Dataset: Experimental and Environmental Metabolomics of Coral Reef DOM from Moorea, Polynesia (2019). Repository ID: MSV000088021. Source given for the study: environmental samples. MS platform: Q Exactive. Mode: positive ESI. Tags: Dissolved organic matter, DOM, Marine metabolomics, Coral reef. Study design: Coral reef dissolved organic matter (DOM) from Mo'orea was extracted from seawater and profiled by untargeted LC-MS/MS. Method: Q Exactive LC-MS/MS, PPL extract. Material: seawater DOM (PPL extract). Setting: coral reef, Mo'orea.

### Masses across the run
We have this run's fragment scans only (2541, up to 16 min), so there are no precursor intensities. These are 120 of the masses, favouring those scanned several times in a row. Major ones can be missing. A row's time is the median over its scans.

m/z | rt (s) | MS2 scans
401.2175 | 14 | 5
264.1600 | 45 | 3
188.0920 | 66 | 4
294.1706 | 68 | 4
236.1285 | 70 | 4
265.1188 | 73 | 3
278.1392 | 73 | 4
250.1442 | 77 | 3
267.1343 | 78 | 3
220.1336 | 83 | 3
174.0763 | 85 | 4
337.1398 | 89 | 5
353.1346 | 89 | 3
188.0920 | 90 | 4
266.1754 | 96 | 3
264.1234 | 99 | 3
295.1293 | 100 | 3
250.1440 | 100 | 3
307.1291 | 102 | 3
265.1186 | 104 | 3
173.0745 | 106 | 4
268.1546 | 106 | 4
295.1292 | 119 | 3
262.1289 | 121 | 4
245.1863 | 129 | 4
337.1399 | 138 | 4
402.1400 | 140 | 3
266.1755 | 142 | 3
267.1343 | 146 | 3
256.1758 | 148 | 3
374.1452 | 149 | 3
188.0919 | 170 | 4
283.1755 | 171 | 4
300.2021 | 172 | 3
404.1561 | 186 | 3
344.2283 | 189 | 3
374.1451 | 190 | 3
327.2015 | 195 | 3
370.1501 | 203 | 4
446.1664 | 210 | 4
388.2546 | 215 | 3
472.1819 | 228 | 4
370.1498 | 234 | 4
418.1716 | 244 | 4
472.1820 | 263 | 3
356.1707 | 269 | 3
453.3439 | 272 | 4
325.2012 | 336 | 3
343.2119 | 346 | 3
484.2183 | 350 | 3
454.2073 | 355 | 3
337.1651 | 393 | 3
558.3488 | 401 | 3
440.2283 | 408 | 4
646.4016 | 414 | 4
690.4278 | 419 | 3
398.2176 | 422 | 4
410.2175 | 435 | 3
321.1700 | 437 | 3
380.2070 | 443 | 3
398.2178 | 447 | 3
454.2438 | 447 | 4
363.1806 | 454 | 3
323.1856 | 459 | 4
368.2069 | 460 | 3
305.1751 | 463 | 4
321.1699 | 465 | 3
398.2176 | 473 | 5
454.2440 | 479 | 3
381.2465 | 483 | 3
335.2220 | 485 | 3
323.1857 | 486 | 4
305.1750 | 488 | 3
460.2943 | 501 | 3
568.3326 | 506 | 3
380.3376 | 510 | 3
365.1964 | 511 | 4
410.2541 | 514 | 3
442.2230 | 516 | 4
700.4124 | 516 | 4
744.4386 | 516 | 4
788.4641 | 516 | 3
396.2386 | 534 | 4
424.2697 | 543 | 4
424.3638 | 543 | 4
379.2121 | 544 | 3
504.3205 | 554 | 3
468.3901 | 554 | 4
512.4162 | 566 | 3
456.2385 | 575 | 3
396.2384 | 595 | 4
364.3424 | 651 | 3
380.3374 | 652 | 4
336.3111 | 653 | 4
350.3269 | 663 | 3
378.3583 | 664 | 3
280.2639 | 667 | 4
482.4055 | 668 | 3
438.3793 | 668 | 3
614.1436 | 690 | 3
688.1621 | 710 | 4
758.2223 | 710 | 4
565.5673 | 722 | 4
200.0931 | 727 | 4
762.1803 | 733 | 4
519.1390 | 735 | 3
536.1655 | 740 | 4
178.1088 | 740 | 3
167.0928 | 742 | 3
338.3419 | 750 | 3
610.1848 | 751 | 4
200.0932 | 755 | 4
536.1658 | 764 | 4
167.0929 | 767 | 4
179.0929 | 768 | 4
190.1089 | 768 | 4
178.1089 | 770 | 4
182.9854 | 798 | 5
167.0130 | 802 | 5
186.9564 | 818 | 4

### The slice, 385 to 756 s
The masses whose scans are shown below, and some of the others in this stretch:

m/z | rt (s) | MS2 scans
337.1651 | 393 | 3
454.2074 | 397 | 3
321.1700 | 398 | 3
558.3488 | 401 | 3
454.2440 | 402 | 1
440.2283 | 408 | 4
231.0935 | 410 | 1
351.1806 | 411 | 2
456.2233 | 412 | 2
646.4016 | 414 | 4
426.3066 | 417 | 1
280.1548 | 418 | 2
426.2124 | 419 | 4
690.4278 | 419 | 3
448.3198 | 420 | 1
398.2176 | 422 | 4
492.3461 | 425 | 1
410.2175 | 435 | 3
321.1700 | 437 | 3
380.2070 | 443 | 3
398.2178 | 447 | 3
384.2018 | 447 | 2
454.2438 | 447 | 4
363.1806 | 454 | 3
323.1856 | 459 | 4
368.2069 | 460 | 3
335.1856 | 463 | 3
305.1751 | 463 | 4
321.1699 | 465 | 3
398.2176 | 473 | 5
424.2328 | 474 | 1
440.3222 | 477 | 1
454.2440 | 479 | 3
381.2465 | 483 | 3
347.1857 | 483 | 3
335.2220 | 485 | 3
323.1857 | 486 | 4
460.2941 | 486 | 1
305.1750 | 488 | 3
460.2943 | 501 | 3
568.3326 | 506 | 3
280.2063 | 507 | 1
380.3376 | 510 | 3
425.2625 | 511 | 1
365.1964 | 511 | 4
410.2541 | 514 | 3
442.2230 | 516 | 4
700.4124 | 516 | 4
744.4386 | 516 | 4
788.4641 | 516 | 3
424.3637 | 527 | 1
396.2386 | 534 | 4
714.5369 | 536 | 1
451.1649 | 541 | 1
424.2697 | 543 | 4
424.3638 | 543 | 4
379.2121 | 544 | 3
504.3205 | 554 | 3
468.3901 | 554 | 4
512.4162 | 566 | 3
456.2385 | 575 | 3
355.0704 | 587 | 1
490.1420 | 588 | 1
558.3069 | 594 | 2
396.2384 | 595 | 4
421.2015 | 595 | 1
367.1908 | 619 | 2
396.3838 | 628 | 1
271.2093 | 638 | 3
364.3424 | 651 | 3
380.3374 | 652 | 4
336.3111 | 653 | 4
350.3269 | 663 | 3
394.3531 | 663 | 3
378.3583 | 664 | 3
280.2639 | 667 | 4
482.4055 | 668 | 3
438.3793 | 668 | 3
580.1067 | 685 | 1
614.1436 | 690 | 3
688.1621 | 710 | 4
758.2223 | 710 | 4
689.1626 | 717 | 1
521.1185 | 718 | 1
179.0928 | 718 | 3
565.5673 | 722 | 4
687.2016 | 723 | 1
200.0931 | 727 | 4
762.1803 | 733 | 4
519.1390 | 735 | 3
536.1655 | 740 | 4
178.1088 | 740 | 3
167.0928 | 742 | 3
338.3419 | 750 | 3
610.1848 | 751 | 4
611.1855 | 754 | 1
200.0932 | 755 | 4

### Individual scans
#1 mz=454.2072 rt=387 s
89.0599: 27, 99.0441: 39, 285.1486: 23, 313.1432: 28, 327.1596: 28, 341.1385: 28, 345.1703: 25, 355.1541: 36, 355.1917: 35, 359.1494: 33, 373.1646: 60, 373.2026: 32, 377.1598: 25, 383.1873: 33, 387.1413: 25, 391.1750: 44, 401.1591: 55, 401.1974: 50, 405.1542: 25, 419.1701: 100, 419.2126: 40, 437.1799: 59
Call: Ion C22H32NO9+, likely [M+NH4]+ of C22H28O9; structure open. Confidence 0.96.
Fragment ions: 89.0599 C4H9O2+ | 99.0441 C5H7O2+ | 285.1486 C18H21O3+ | 313.1432 C19H21O4+ | 327.1596 C20H23O4+ | 341.1385 C20H21O5+ | 345.1703 C20H25O5+ | 355.1541 C21H23O5+ | 359.1494 C20H23O6+ | 373.1646 C21H25O6+ | 377.1598 C20H25O7+ | 391.1750 C21H27O7+ | 401.1591 C22H25O7+ | 405.1542 C21H25O8+ | 419.1701 C22H27O8+ | 437.1799 C22H29O9+

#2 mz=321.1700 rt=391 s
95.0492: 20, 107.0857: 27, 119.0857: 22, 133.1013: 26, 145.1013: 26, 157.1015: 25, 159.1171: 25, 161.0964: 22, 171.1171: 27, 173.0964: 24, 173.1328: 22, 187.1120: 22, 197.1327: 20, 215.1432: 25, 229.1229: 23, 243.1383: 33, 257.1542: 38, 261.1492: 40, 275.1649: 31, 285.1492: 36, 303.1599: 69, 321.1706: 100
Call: The ion is C18H25O5+. Confidence 1.00.
Fragment ions: 95.0492 C6H7O+ | 107.0857 C8H11+ | 119.0857 C9H11+ | 133.1013 C10H13+ | 145.1013 C11H13+ | 157.1015 C12H13+ | 159.1171 C12H15+ | 161.0964 C11H13O+ | 171.1171 C13H15+ | 173.0964 C12H13O+ | 173.1328 C13H17+ | 187.1120 C13H15O+ | 197.1327 C15H17+ | 215.1432 C15H19O+ | 229.1229 C15H17O2+ | 243.1383 C16H19O2+ | 257.1542 C17H21O2+ | 261.1492 C16H21O3+ | 275.1649 C17H23O3+ | 285.1492 C18H21O3+ | 303.1599 C18H23O4+ | 321.1706 C18H25O5+ precursor

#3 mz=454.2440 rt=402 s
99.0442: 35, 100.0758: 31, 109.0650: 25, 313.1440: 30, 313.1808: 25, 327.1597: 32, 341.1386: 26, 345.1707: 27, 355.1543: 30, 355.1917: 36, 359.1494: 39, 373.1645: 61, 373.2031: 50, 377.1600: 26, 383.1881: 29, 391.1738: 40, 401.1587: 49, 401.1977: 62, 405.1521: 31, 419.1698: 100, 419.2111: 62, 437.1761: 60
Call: The ion is C23H36NO8+. Confidence 1.00.
Fragment ions: 99.0442 C5H7O2+ | 109.0650 C7H9O+ | 313.1808 C20H25O3+ | 327.1597 C20H23O4+ | 341.1386 C20H21O5+ | 345.1707 C20H25O5+ | 355.1543 C21H23O5+ | 355.1917 C22H27O4+ | 359.1494 C20H23O6+ | 373.1645 C21H25O6+ | 377.1600 C20H25O7+ | 401.1977 C23H29O6+

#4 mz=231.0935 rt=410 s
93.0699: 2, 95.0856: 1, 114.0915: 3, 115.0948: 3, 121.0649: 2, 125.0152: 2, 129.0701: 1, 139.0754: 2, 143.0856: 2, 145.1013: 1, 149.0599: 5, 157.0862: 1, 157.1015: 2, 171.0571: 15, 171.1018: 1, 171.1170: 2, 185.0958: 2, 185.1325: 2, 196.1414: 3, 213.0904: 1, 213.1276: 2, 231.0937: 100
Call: Tentative composition C14H16OP+. This scan alone may not settle the call.

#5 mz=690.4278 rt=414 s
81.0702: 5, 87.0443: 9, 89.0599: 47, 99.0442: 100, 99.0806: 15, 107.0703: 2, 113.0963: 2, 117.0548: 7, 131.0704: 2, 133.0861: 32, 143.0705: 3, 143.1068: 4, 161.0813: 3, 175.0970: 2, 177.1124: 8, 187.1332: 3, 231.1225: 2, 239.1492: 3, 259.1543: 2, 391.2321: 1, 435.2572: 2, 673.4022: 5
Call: Ion C31H64NO15+, likely [M+NH4]+ of C31H60O15; structure open. Confidence 0.99.
Possible structures for C31H60O15 [M+NH4]+ (probability): C#CCOCCOCCOCCOCCOCCOCCOCCOCCOCCOCCOCCOCCOCCOCCO, p=19% | C=CC(=O)OCCOCCOCCOCCOCCOCCOCCOCCOCCOCCOCCOCCOCCOCC, p=6% | other, p=75%
Fragment ions: 81.0702 C6H9+ | 87.0443 C4H7O2+ | 89.0599 C4H9O2+ | 99.0442 C5H7O2+ | 99.0806 C6H11O+ | 117.0548 C5H9O3+ | 133.0861 C6H13O3+ | 143.1068 C8H15O2+ | 177.1124 C8H17O4+ | 673.4022 C31H61O15+

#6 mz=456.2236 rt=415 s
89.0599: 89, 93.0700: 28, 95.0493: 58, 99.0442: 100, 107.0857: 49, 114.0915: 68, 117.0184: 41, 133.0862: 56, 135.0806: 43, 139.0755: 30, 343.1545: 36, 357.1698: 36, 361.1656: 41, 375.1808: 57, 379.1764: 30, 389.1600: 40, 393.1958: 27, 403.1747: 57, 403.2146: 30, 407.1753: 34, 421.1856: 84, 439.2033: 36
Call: The ion is C22H34NO9+. Confidence 1.00.
Fragment ions: 89.0599 C4H9O2+ | 93.0700 C7H9+ | 95.0493 C6H7O+ | 99.0442 C5H7O2+ | 107.0857 C8H11+ | 117.0184 C4H5O4+ | 133.0862 C6H13O3+ | 135.0806 C9H11O+ | 139.0755 C8H11O2+ | 343.1545 C20H23O5+ | 357.1698 C21H25O5+ | 361.1656 C20H25O6+ | 375.1808 C21H27O6+ | 379.1764 C20H27O7+ | 389.1600 C21H25O7+ | 403.1747 C22H27O7+ | 421.1856 C22H29O8+

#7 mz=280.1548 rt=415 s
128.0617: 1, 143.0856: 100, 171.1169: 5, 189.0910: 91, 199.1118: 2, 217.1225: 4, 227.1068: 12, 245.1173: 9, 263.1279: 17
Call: The ion is C15H22NO4+. Confidence 1.00.
Fragment ions: 143.0856 C11H11+ | 171.1169 C13H15+ | 189.0910 C12H13O2+ | 217.1225 C14H17O2+ | 227.1068 C15H15O2+ | 245.1173 C15H17O3+ | 263.1279 C15H19O4+

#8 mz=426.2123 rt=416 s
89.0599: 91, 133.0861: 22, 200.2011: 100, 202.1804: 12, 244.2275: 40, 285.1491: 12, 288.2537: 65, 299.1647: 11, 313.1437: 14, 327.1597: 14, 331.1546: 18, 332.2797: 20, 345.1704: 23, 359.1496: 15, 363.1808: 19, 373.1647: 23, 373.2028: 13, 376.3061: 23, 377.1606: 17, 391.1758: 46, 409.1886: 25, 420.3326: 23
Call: The ion is C21H32NO8+. Confidence 1.00.
Fragment ions: 89.0599 C4H9O2+ | 133.0861 C6H13O3+ | 200.2011 C12H26NO+ | 202.1804 C11H24NO2+ | 285.1491 C18H21O3+ | 299.1647 C19H23O3+ | 313.1437 C19H21O4+ | 327.1597 C20H23O4+ | 331.1546 C19H23O5+ | 345.1704 C20H25O5+ | 359.1496 C20H23O6+ | 363.1808 C20H27O6+ | 373.1647 C21H25O6+ | 377.1606 C20H25O7+ | 391.1758 C21H27O7+

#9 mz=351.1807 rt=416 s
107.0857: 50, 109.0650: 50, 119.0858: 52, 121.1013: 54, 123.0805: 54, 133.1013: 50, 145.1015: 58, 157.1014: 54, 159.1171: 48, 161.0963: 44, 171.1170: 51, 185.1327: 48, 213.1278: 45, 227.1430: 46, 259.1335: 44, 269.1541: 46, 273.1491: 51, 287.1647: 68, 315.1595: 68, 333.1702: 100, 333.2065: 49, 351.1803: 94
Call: The ion is C19H27O6+. Confidence 1.00.
Fragment ions: 107.0857 C8H11+ | 109.0650 C7H9O+ | 119.0858 C9H11+ | 121.1013 C9H13+ | 123.0805 C8H11O+ | 133.1013 C10H13+ | 145.1015 C11H13+ | 157.1014 C12H13+ | 159.1171 C12H15+ | 161.0963 C11H13O+ | 171.1170 C13H15+ | 185.1327 C14H17+ | 213.1278 C15H17O+ | 227.1430 C16H19O+ | 259.1335 C16H19O3+ | 269.1541 C18H21O2+ | 273.1491 C17H21O3+ | 287.1647 C18H23O3+ | 315.1595 C19H23O4+ | 333.1702 C19H25O5+ | 351.1803 C19H27O6+ precursor

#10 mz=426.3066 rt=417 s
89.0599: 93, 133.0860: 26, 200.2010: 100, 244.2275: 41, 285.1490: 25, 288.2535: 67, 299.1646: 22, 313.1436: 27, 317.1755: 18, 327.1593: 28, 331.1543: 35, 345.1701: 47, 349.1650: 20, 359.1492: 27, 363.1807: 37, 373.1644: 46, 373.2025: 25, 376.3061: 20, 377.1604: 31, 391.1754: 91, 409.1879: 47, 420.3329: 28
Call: Tentative composition C20H44NO8+. Some main peaks are unassigned, so the spectrum may be mixed.

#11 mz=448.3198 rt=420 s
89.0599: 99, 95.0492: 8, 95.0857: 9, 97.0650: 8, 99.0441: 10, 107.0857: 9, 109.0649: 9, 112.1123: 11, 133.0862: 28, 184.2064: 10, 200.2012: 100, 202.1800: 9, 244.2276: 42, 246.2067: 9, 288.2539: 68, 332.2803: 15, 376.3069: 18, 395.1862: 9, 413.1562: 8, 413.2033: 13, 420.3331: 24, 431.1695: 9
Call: Small ions: 133.0862 C6H13O3+, 112.1123 C7H14N+, 109.0649 C7H9O+, 107.0857 C8H11+, 99.0441 C5H7O2+, 97.0650 C6H9O+, 95.0857 C7H11+, 95.0492 C6H7O+, 89.0599 C4H9O2+. Often a marker: 133.0862 (polyethylene glycol unit), 89.0599 (polyethylene glycol unit); isomers are possible.

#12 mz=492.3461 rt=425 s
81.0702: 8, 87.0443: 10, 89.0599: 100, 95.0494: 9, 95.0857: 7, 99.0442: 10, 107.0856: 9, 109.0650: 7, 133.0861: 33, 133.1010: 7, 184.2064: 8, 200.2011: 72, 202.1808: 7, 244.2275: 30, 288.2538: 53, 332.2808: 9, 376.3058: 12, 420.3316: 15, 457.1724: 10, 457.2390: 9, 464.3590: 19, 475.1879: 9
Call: Small ions: 133.1010 C10H13+, 133.0861 C6H13O3+, 109.0650 C7H9O+, 107.0856 C8H11+, 99.0442 C5H7O2+, 95.0857 C7H11+, 95.0494 C6H7O+, 89.0599 C4H9O2+, 87.0443 C4H7O2+, 81.0702 C6H9+. Often a marker: 133.0861 (polyethylene glycol unit), 89.0599 (polyethylene glycol unit); isomers are possible. Candidate ion formulas, none certain: C25H51NO6P+, score 0.20.

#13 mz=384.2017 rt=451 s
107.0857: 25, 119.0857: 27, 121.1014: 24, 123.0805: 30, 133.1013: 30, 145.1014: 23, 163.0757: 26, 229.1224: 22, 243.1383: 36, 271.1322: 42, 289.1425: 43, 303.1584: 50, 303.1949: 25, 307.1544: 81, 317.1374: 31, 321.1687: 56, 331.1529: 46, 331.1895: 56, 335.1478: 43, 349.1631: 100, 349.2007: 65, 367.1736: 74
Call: Ion C19H30NO7+, likely [M+NH4]+ of C19H26O7; structure open.

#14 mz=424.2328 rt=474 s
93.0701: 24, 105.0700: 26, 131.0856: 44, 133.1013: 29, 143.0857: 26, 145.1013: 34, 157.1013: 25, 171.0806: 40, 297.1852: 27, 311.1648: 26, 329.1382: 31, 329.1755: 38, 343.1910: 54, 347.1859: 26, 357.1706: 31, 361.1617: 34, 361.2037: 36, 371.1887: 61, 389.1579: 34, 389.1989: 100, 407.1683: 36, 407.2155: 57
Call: The ion is C22H34NO7+. Confidence 0.99.
Fragment ions: 93.0701 C7H9+ | 105.0700 C8H9+ | 131.0856 C10H11+ | 133.1013 C10H13+ | 143.0857 C11H11+ | 145.1013 C11H13+ | 157.1013 C12H13+ | 171.0806 C12H11O+ | 297.1852 C20H25O2+ | 311.1648 C20H23O3+ | 329.1382 C19H21O5+ | 329.1755 C20H25O4+ | 343.1910 C21H27O4+ | 347.1859 C20H27O5+ | 357.1706 C21H25O5+

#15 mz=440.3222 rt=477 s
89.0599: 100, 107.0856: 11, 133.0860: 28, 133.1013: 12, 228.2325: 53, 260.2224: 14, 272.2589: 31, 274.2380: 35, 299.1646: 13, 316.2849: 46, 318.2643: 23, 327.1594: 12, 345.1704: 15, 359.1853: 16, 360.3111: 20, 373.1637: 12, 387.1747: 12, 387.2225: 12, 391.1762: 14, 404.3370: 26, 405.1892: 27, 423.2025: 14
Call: The ion is C21H46NO8+. Confidence 0.96. Class: Organooxygen compounds. This scan alone may not settle the call.
Fragment ions: 89.0599 C4H9O2+ | 107.0856 C8H11+ | 133.0860 C6H13O3+ | 133.1013 C10H13+ | 228.2325 C14H30NO+ | 260.2224 C14H30NO3+ | 272.2589 C16H34NO2+ | 274.2380 C15H32NO3+ | 316.2849 C18H38NO3+ | 318.2643 C17H36NO4+ | 360.3111 C20H42NO4+

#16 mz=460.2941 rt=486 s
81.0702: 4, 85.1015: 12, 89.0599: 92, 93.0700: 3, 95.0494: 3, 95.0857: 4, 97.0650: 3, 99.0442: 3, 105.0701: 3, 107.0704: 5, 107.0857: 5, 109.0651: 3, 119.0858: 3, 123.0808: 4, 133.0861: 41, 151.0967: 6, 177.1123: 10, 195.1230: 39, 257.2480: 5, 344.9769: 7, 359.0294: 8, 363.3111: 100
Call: [M+NH4]+ of C20H42O8S; probably CCCCCCCCCCCCOCCOCCOCCOCCOS(=O)(=O)O or a near isomer. Confidence 0.73. Class: Organic sulfuric acids and derivatives.
Fragment ions: 85.1015 C6H13+ | 89.0599 C4H9O2+ | 107.0704 C4H11O3+ | 107.0857 C8H11+ | 133.0861 C6H13O3+ | 151.0967 C6H15O4+ | 177.1123 C8H17O4+ | 195.1230 C8H19O5+ | 257.2480 C16H33O2+ | 363.3111 C20H43O5+

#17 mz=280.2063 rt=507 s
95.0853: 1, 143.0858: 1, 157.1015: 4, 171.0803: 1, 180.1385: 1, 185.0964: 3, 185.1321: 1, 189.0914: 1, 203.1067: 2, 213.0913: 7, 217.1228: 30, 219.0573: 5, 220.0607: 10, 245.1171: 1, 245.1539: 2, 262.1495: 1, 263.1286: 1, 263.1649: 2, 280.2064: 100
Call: Tentative composition C20H26N+. This scan alone may not settle the call.

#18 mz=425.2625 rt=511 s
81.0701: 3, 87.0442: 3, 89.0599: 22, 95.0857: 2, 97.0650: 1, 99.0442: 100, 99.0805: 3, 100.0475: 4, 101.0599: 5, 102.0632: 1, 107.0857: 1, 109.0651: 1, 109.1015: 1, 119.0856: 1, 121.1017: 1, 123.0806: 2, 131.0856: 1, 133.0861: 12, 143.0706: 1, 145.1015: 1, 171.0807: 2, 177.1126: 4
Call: Small ions: 133.0861 C6H13O3+, 99.0442 C5H7O2+, 89.0599 C4H9O2+. Often a marker: 89.0599 (polyethylene glycol unit); isomers are possible.

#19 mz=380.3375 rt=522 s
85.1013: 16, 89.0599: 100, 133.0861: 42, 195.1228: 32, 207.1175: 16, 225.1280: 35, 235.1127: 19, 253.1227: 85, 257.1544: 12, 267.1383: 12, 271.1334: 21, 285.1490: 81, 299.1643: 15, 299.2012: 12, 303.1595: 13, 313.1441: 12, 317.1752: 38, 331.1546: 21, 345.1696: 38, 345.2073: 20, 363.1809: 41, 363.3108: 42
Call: [M+NH4]+ of C20H42O5; probably 3,6,9,12-Tetraoxatetracosan-1-ol, CCCCCCCCCCCCOCCOCCOCCOCCO or a near isomer. Some main peaks are unassigned, so the spectrum may be mixed.

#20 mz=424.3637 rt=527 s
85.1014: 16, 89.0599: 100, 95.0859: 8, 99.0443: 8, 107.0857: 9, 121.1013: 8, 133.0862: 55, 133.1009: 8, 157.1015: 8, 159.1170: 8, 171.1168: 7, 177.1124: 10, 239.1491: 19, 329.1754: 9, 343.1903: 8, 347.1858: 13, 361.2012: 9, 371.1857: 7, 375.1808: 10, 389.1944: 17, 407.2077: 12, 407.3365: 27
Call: [M+NH4]+ of C22H46O6; probably Laureth-5, CCCCCCCCCCCCOCCOCCOCCOCCOCCO or a near isomer. Confidence 0.72. Class: Organooxygen compounds.
Fragment ions: 85.1014 C6H13+ | 95.0859 C7H11+ | 99.0443 C5H7O2+ | 107.0857 C8H11+ | 121.1013 C9H13+ | 133.1009 C10H13+ | 157.1015 C12H13+ | 159.1170 C12H15+ | 171.1168 C13H15+ | 239.1491 C10H23O6+ | 407.3365 C22H47O6+

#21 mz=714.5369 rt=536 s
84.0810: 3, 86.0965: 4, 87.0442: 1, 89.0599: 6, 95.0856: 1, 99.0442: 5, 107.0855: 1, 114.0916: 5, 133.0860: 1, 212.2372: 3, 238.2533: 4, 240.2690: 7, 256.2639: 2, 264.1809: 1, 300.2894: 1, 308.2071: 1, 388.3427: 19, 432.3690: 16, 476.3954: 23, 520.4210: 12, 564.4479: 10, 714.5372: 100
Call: Tentative composition C36H76NO12+. Confidence 0.61.
Possible structures for C36H75NO12 [M+H]+ (probability): CCCCCCCCCCCCN(CCOCCOCCOCCOCCOCCO)CCOCCOCCOCCOCCOCCO (in silico), p=16% | other, p=84%
Fragment ions: 84.0810 C5H10N+ | 86.0965 C5H12N+ | 87.0442 C4H7O2+ | 89.0599 C4H9O2+ | 99.0442 C5H7O2+ | 107.0855 C8H11+ | 114.0916 C6H12NO+ | 133.0860 C6H13O3+ | 212.2372 C14H30N+ | 238.2533 C16H32N+ | 240.2690 C16H34N+ | 256.2639 C16H34NO+ | 300.2894 C18H38NO2+ | 308.2071 C14H30NO6+ | 388.3427 C22H46NO4+ | 432.3690 C24H50NO5+ | 476.3954 C26H54NO6+ | 520.4210 C28H58NO7+ | 564.4479 C30H62NO8+ | 714.5372 C36H76NO12+ precursor

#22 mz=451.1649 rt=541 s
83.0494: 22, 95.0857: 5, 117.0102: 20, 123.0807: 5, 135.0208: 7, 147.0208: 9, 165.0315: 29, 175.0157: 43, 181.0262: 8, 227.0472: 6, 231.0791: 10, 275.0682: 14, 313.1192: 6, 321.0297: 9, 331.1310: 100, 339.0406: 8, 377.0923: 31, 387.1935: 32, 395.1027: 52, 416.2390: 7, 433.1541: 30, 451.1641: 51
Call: Tentative composition C19H33O8P2+. Confidence 0.61.
Fragment ions: 83.0494 C5H7O+ | 95.0857 C7H11+ | 123.0807 C8H11O+ | 135.0208 C4H8O3P+ | 147.0208 C5H8O3P+ | 165.0315 C5H10O4P+ | 175.0157 C6H8O4P+ | 181.0262 C5H10O5P+ | 227.0472 C10H12O4P+ | 231.0791 C10H16O4P+ | 321.0297 C11H15O7P2+ | 339.0406 C11H17O8P2+ | 377.0923 C15H23O7P2+ | 395.1027 C15H25O8P2+ | 433.1541 C19H31O7P2+ | 451.1641 C19H33O8P2+ precursor

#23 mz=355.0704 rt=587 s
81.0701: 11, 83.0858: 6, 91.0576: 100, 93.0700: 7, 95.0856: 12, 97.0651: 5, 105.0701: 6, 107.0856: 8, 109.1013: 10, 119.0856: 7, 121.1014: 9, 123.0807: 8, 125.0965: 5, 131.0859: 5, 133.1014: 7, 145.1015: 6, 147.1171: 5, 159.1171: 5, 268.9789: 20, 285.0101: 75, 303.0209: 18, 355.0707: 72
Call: Small ions: 147.1171 C11H15+, 145.1015 C11H13+, 133.1014 C10H13+, 131.0859 C10H11+, 123.0807 C8H11O+, 121.1014 C9H13+, 119.0856 C9H11+, 109.1013 C8H13+, 107.0856 C8H11+, 105.0701 C8H9+, 97.0651 C6H9O+, 95.0856 C7H11+, 93.0700 C7H9+, 83.0858 C6H11+, 81.0701 C6H9+.

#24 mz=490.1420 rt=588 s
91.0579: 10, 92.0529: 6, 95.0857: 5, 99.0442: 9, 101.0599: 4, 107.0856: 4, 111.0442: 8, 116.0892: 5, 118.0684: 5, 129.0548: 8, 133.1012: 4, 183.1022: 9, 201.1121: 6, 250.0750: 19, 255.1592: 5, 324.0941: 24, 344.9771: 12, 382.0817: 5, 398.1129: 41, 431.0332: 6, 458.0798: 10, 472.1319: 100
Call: Precursor loses H2O to 472.1319. Small ions: 129.0548 C6H9O3+, 111.0442 C6H7O2+, 99.0442 C5H7O2+.

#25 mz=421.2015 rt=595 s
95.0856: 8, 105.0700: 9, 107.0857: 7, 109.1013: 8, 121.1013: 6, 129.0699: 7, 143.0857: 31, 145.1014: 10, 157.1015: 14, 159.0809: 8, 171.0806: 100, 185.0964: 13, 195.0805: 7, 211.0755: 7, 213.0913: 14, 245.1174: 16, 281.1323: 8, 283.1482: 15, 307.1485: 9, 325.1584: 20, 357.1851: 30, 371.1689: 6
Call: Ion C26H29O5+, likely [M+H]+ of C26H28O5; structure open. Confidence 0.86.
Fragment ions: 95.0856 C7H11+ | 105.0700 C8H9+ | 107.0857 C8H11+ | 109.1013 C8H13+ | 121.1013 C9H13+ | 129.0699 C10H9+ | 143.0857 C11H11+ | 145.1014 C11H13+ | 157.1015 C12H13+ | 159.0809 C11H11O+ | 171.0806 C12H11O+ | 185.0964 C13H13O+ | 195.0805 C14H11O+ | 211.0755 C14H11O2+ | 213.0913 C14H13O2+ | 245.1174 C15H17O3+ | 283.1482 C22H19+ | 307.1485 C24H19+ | 325.1584 C24H21O+ | 357.1851 C25H25O2+

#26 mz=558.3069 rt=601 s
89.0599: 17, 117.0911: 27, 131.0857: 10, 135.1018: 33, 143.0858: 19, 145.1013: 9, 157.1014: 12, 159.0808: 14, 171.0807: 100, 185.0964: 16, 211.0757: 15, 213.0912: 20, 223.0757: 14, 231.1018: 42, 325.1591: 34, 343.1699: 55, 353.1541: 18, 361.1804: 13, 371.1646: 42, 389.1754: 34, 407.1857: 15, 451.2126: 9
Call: Small ions: 157.1014 C12H13+, 145.1013 C11H13+, 143.0858 C11H11+, 135.1018 C6H15O3+, 131.0857 C10H11+, 117.0911 C6H13O2+, 89.0599 C4H9O2+. Often a marker: 89.0599 (polyethylene glycol unit); isomers are possible.

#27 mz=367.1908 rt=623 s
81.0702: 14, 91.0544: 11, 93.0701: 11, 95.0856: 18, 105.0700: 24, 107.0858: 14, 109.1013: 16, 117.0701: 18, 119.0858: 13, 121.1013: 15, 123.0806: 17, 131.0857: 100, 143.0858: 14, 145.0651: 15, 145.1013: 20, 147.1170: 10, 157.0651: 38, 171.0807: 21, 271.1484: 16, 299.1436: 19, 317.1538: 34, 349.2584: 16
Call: Ion C23H27O4+, likely [M+H]+ of C23H26O4; structure open. Confidence 0.82.
Fragment ions: 81.0702 C6H9+ | 91.0544 C7H7+ | 93.0701 C7H9+ | 95.0856 C7H11+ | 105.0700 C8H9+ | 107.0858 C8H11+ | 109.1013 C8H13+ | 117.0701 C9H9+ | 119.0858 C9H11+ | 121.1013 C9H13+ | 123.0806 C8H11O+ | 131.0857 C10H11+ | 143.0858 C11H11+ | 145.0651 C10H9O+ | 145.1013 C11H13+ | 147.1170 C11H15+ | 157.0651 C11H9O+ | 171.0807 C12H11O+ | 271.1484 C21H19+ | 299.1436 C22H19O+ | 317.1538 C22H21O2+

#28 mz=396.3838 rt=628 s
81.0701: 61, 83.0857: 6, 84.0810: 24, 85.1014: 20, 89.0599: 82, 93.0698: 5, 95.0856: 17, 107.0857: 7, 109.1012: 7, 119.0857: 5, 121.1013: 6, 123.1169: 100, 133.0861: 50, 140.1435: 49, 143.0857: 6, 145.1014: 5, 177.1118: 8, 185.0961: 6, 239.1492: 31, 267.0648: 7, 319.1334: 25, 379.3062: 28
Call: Tentatively (2,2,6,6-tetramethylpiperidin-4-yl) hexadecanoate, CCCCCCCCCCCCCCCC(=O)OC1CC(C)(C)NC(C)(C)C1 or a related isomer (C25H49NO2, [M+H]+). Confidence 0.50.
Possible structures for C25H49NO2 [M+H]+ (probability): (2,2,6,6-tetramethylpiperidin-4-yl) hexadecanoate, CCCCCCCCCCCCCCCC(=O)OC1CC(C)(C)NC(C)(C)C1, p=35% | other, p=65%
Fragment ions: 81.0701 C6H9+ | 83.0857 C6H11+ | 84.0810 C5H10N+ | 85.1014 C6H13+ | 93.0698 C7H9+ | 95.0856 C7H11+ | 107.0857 C8H11+ | 109.1012 C8H13+ | 119.0857 C9H11+ | 121.1013 C9H13+ | 123.1169 C9H15+ | 140.1435 C9H18N+ | 145.1014 C11H13+

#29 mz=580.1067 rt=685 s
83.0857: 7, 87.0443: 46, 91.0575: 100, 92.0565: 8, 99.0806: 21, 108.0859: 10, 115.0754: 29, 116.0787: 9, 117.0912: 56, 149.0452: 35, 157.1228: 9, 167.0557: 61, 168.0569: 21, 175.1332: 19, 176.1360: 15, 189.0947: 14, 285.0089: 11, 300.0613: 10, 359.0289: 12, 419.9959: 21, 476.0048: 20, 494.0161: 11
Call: Small ions: 157.1228 C9H17O2+, 117.0912 C6H13O2+, 115.0754 C6H11O2+, 99.0806 C6H11O+, 87.0443 C4H7O2+, 83.0857 C6H11+.

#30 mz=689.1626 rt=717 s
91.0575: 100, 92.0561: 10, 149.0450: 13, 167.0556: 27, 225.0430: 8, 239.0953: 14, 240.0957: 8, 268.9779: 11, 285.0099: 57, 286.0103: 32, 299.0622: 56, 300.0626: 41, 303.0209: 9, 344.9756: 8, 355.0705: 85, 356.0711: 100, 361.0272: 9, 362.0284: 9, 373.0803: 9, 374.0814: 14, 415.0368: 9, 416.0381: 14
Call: Small ions: 149.0450 C5H9O5+.

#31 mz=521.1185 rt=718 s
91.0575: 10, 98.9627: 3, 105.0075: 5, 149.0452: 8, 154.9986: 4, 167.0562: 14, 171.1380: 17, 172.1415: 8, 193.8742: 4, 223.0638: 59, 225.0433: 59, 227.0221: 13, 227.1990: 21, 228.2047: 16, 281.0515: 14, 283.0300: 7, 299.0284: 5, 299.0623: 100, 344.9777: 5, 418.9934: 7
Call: Small ions: 171.1380 C10H19O2+, 167.0562 C6H7N4O2+.

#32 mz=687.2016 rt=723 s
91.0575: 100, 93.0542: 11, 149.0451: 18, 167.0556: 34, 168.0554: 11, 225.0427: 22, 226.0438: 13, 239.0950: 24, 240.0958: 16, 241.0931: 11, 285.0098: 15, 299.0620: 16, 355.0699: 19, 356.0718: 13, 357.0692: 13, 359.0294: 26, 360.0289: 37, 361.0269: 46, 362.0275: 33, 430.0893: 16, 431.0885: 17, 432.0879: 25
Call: Small ions: 168.0554 C10H6N3+, 93.0542 C3H9O3+.

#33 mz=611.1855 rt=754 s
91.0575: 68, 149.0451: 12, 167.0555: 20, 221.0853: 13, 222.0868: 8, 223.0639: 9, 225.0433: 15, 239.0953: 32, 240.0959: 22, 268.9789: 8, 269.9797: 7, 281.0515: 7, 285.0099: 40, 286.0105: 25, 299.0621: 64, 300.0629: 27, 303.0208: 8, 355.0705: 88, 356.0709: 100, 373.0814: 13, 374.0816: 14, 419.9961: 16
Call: Small ions: 149.0451 C5H9O5+.

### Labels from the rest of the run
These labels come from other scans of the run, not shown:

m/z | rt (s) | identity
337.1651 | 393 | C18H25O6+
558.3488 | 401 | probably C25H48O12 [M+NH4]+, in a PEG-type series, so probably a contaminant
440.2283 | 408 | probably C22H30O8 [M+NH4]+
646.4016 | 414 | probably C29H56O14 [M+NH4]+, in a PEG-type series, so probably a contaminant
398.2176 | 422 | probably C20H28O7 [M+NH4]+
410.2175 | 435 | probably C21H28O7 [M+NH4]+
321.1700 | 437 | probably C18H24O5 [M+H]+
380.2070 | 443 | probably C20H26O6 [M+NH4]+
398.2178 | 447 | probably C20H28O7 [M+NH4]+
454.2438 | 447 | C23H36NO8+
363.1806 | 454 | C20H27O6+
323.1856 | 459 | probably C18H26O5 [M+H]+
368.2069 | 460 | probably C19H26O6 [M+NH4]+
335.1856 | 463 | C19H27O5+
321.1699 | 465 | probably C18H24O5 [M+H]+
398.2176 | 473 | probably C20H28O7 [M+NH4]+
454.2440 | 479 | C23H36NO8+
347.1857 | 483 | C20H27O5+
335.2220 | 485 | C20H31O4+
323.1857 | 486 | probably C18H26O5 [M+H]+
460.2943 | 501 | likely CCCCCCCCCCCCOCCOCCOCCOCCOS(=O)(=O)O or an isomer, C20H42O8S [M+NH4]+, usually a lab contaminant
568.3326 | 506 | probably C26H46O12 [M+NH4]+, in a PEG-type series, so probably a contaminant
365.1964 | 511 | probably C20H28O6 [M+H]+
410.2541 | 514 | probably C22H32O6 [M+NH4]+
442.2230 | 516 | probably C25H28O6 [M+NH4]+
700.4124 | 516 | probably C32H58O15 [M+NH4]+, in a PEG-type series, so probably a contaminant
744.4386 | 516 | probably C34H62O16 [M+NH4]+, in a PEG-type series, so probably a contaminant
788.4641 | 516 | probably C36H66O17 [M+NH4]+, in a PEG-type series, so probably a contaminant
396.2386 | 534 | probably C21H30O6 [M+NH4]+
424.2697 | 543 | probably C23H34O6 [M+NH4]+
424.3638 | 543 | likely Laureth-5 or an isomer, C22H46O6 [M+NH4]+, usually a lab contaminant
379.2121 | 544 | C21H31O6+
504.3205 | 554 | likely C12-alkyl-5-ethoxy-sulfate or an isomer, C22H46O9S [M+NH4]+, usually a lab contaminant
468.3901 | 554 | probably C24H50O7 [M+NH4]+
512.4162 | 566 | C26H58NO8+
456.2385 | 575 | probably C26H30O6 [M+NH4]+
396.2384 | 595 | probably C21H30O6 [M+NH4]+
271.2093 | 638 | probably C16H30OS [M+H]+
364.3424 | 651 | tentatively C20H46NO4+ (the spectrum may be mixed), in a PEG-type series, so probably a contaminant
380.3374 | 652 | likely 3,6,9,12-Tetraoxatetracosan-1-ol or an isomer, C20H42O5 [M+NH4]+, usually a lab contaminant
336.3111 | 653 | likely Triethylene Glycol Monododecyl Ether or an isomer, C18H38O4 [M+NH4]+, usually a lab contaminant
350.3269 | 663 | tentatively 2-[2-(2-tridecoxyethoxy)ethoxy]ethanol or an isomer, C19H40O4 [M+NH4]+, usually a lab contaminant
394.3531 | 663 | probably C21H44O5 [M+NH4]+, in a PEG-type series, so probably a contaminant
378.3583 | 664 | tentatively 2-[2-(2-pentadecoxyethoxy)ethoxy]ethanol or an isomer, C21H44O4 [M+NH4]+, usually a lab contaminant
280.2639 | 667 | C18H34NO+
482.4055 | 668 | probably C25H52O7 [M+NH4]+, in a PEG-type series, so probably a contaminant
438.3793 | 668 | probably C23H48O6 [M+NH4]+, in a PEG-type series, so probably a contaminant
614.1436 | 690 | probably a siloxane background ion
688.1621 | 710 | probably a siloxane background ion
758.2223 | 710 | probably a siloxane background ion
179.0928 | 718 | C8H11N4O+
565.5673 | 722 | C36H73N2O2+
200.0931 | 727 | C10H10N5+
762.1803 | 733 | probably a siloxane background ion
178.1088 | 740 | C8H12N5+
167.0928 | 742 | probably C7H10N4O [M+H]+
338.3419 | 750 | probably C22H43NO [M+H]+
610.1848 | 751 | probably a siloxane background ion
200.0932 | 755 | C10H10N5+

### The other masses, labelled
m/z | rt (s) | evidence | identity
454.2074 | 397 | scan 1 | probably C22H28O9 [M+NH4]+
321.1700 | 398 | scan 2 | C18H25O5+
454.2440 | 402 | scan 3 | C23H36NO8+
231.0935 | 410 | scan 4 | tentatively C14H16OP+
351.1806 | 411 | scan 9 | C19H27O6+
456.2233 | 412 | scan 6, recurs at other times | C22H34NO9+ (perhaps background, or a peak's tail)
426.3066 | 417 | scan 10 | tentatively C20H44NO8+ (the spectrum may be mixed)
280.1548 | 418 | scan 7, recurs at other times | C15H22NO4+ (perhaps background, or a peak's tail)
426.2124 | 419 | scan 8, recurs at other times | C21H32NO8+ (perhaps background, or a peak's tail)
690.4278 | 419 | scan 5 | probably C31H60O15 [M+NH4]+, in a PEG-type series, so probably a contaminant
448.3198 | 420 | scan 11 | unassigned
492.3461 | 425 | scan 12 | unassigned
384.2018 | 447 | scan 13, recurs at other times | probably C19H26O7 [M+NH4]+ (perhaps background, or a peak's tail)
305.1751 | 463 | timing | probably [M+H-H2O]+ of the molecule that gives 323.1856 (C18H26O5)
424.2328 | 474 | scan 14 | C22H34NO7+
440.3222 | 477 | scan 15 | probably C21H46NO8+
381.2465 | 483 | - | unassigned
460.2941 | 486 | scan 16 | likely CCCCCCCCCCCCOCCOCCOCCOCCOS(=O)(=O)O or an isomer, C20H42O8S [M+NH4]+, usually a lab contaminant
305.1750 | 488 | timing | probably [M+H-H2O]+ of the molecule that gives 323.1857 (C18H26O5)
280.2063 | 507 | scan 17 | tentatively C20H26N+
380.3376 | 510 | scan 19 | likely 3,6,9,12-Tetraoxatetracosan-1-ol or an isomer, C20H42O5 [M+NH4]+ (the spectrum may be mixed), usually a lab contaminant
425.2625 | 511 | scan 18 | unassigned
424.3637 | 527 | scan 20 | likely Laureth-5 or an isomer, C22H46O6 [M+NH4]+, usually a lab contaminant
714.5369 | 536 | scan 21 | tentatively C36H76NO12+
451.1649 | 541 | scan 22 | tentatively C19H33O8P2+
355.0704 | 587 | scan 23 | unassigned
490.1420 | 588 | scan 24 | unassigned
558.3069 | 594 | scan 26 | unassigned
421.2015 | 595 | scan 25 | probably C26H28O5 [M+H]+
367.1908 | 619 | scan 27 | probably C23H26O4 [M+H]+
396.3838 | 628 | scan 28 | tentatively (2,2,6,6-tetramethylpiperidin-4-yl) hexadecanoate or an isomer, C25H49NO2 [M+H]+
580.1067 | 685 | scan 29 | unassigned
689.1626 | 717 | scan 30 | unassigned
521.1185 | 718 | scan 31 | unassigned
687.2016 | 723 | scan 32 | unassigned
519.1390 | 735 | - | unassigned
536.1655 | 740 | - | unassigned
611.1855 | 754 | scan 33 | unassigned

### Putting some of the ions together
- At 459 s, 2 masses probably come from one molecule, C18H26O5: 323.1856 [M+H]+ and 305.1751 [M+H-H2O]+.
- At 486 s, 2 masses probably come from one molecule, C18H26O5: 323.1857 [M+H]+ and 305.1750 [M+H-H2O]+.